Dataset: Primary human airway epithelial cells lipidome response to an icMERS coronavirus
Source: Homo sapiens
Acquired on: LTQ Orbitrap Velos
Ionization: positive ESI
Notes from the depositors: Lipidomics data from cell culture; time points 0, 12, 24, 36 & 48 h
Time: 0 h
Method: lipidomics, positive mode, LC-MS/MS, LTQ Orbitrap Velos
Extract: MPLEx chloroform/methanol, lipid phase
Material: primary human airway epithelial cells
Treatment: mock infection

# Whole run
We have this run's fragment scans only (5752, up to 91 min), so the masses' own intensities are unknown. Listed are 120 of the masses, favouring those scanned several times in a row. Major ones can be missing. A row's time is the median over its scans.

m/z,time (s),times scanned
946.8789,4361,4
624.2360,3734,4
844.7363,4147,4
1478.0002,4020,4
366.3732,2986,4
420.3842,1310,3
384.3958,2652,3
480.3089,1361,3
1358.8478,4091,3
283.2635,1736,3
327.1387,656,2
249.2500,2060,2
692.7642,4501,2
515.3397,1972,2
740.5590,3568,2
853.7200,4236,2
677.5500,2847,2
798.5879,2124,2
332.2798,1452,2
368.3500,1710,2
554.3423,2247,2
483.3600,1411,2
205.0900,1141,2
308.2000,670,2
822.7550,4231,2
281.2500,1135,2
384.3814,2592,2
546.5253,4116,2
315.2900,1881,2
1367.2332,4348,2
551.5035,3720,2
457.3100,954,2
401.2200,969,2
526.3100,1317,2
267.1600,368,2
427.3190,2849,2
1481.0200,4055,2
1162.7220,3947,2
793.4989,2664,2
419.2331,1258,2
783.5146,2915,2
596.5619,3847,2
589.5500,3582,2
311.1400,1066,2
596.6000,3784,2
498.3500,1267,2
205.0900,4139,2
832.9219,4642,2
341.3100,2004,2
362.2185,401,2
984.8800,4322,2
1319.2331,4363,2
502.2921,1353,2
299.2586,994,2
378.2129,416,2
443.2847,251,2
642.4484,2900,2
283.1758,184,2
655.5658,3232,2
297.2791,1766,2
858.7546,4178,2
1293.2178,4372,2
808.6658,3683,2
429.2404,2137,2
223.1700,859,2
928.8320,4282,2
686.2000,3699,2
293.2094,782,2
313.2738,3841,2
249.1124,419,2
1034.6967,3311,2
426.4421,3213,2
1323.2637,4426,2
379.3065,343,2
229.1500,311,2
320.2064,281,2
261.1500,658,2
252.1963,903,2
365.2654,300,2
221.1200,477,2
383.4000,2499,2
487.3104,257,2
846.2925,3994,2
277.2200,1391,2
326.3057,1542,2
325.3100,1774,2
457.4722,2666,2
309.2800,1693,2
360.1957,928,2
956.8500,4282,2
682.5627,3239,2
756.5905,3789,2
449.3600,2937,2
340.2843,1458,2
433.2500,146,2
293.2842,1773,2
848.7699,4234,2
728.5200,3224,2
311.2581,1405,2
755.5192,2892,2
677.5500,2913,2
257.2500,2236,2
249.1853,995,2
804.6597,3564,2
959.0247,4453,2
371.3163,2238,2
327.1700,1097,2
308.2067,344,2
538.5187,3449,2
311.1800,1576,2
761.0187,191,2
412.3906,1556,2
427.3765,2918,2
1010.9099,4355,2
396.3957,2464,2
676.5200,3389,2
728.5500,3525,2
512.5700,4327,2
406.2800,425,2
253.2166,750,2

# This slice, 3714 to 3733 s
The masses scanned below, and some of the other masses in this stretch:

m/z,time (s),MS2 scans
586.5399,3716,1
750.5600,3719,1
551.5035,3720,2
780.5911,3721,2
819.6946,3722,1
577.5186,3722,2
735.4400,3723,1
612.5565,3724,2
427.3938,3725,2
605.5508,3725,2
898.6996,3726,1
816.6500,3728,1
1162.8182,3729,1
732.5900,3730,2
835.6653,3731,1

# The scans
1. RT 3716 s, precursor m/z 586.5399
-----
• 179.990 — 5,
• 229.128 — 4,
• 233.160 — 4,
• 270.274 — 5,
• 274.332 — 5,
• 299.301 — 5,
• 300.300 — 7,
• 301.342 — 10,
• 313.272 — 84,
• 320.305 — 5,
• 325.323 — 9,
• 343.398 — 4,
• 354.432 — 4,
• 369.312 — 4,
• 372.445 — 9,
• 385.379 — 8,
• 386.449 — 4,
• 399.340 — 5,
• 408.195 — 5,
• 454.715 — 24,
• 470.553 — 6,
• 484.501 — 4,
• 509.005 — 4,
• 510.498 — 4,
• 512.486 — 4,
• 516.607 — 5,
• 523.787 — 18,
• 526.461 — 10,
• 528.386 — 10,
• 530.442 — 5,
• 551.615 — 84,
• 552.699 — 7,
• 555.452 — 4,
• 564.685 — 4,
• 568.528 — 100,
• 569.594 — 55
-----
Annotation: Tentative composition C35H72NO5+.

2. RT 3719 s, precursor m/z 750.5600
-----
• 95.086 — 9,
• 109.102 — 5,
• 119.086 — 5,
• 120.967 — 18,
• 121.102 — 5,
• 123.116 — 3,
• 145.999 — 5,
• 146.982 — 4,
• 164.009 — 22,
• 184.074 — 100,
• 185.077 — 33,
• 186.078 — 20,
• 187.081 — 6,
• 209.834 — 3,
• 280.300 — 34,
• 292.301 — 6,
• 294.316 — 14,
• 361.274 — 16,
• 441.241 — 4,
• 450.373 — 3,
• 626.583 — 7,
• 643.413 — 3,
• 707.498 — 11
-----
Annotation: By mass alone: 121.102 C9H13+, 95.086 C7H11+. No formula scored well. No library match.

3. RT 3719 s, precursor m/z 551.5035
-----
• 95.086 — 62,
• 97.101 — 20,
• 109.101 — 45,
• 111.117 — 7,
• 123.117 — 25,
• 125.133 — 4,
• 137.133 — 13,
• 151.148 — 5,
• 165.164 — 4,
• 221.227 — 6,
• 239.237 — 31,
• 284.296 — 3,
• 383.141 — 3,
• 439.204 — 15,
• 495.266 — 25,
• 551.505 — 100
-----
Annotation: Composition C35H67O4+; not identified further. Likely class: Glycerolipids.
Peaks:
  95.086 C7H11+
  97.101 C7H13+
  109.101 C8H13+
  111.117 C8H15+
  123.117 C9H15+
  125.133 C9H17+
  137.133 C10H17+
  151.148 C11H19+
  165.164 C12H21+
  221.227 C16H29+
  239.237 C16H31O+
  551.505 C35H67O4+ precursor

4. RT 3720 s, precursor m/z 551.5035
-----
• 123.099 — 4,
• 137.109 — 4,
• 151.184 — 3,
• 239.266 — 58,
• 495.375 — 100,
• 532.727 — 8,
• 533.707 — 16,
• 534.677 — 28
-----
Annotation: Composition C35H67O4+; not identified further. A better scan would help confirm this.

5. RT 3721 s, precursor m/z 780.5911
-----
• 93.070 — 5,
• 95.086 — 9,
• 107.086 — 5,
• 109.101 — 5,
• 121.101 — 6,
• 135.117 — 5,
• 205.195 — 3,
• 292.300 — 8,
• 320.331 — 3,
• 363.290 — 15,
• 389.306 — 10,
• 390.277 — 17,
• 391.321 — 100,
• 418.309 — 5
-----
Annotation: C45H83NO7P+; most likely C45H82NO7P as [M+H]+. No structure assigned. Likely class: Glycerophospholipids.
Peaks:
  93.070 C7H9+
  95.086 C7H11+
  107.086 C8H11+
  109.101 C8H13+
  121.101 C9H13+
  135.117 C10H15+
  292.300 C20H38N+
  363.290 C23H39O3+
  389.306 C25H41O3+
  390.277 C20H41NO4P+
  391.321 C25H43O3+

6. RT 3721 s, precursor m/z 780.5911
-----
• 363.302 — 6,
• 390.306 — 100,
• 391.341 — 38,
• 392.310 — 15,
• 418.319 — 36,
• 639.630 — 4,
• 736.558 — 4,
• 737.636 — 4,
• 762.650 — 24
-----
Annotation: A weak lead: PE 40:3, C45H84NO8P, [M+H-H2O]+.

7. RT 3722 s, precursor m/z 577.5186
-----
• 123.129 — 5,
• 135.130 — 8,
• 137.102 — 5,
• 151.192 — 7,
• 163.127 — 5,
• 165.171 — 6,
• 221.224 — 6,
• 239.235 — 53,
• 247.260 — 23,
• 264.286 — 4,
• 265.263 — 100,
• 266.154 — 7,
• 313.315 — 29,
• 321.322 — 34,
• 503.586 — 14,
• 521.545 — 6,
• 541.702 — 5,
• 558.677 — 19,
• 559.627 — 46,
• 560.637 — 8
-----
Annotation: Composition C37H69O4+; not identified further. A better scan would help confirm this.

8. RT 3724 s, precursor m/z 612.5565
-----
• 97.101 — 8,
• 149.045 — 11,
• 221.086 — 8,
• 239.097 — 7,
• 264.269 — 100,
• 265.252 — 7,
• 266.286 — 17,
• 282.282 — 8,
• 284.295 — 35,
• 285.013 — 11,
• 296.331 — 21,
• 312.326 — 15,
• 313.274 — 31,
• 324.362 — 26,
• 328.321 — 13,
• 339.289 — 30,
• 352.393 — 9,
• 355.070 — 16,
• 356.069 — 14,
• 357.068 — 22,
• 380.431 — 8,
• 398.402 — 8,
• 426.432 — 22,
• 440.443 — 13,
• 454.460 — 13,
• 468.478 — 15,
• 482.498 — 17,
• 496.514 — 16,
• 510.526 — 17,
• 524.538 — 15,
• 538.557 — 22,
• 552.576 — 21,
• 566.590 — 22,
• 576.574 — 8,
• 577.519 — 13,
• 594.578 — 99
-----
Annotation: Tentative composition C37H74NO5+. Likely class: Glycerolipids.
Peaks:
  97.101 C7H13+
  149.045 C5H9O5+
  264.269 C18H34N+
  265.252 C18H33O+
  266.286 C18H36N+
  284.295 C18H38NO+
  296.331 C20H42N+
  312.326 C20H42NO+
  313.274 C19H37O3+
  324.362 C22H46N+
  328.321 C20H42NO2+
  339.289 C21H39O3+
  352.393 C24H50N+
  426.432 C27H56NO2+ (C10H18O3 lost)
  454.460 C29H60NO2+ (C8H14O3 lost)
  468.478 C30H62NO2+ (C7H12O3 lost)
  510.526 C33H68NO2+ (C4H6O3 lost)
  538.557 C35H72NO2+ (C2H2O3 lost)
  577.519 C37H69O4+ (H2O + NH3 lost)

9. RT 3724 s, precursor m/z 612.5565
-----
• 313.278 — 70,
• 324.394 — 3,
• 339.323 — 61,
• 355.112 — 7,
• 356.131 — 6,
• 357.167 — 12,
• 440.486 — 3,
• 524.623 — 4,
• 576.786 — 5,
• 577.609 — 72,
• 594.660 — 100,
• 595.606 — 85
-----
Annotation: Tentative composition C37H74NO5+. Some main peaks are unassigned, so the spectrum may be mixed.

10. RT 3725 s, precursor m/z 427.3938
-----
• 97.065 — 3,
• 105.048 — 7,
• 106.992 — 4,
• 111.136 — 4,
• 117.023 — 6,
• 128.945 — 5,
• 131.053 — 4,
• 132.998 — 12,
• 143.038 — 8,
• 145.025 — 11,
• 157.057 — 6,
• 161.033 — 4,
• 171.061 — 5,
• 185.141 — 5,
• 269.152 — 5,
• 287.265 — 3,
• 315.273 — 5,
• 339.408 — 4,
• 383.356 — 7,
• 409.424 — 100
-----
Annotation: Composition C30H51O+; not identified further. A better scan would help confirm this. Some main peaks are unassigned, so the spectrum may be mixed.

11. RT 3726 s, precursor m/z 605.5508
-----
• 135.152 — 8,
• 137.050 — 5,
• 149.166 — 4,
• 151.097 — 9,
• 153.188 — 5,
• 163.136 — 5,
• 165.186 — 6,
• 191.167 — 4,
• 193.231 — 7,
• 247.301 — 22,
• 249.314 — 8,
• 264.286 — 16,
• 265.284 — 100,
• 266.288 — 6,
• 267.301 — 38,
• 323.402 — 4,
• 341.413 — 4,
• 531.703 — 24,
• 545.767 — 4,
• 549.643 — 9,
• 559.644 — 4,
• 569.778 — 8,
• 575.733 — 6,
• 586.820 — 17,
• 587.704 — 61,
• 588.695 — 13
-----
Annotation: Composition C39H73O4+; not identified further. A better scan would help confirm this.

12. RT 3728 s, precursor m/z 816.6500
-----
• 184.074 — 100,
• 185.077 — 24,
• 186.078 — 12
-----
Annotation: C46H91NO8P+; most likely C46H90NO8P as [M+H]+. No structure assigned. Likely class: Glycerophospholipids.
Peaks:
  184.074 C5H15NO4P+

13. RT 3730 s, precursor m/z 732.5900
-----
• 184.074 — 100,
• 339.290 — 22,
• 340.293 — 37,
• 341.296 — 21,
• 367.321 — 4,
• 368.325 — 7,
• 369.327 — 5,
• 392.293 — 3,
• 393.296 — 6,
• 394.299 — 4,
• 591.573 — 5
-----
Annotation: Tentative composition C41H83NO7P+. Likely class: Glycerophospholipids.
Peaks:
  184.074 C5H15NO4P+
  339.290 C21H39O3+
  591.573 C39H75O3+ (C2H8NO4P lost)

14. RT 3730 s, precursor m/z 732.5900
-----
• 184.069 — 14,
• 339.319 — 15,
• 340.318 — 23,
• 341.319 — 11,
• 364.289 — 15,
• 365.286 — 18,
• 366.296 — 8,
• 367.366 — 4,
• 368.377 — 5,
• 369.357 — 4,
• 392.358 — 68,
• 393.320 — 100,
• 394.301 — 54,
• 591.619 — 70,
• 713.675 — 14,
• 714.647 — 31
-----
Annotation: Tentative composition C41H83NO7P+. A better scan would help confirm this.

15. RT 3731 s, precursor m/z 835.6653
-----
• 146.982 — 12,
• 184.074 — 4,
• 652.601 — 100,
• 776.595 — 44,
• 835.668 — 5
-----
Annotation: Lipid SM 42:2;O2 (C47H93N2O6P, [M+Na]+); chains and positions are not fixed.
Peaks:
  146.982 C2H5NaO4P+
  776.595 C44H84NNaO6P+ (C3H9N lost)
  835.668 C47H93N2NaO6P+ precursor

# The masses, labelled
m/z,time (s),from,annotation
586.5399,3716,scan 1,tentatively C35H72NO5+
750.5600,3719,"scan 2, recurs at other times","unlabelled (perhaps background, or a peak's tail)"
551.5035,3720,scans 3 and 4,C35H67O4+
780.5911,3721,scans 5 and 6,"tentatively PE 40:3, C45H84NO8P [M+H-H2O]+"
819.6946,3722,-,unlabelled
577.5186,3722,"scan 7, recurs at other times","probably C37H69O4+ (perhaps background, or a peak's tail)"
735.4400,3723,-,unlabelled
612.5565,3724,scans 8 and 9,tentatively C37H74NO5+
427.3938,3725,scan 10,probably C30H51O+ (the spectrum may be mixed)
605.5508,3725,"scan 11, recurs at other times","probably C39H73O4+ (perhaps background, or a peak's tail)"
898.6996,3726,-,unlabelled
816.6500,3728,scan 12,probably C46H90NO8P [M+H]+
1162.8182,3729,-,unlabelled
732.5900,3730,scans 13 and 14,tentatively C41H83NO7P+
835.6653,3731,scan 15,"SM 42:2;O2, C47H93N2O6P [M+Na]+"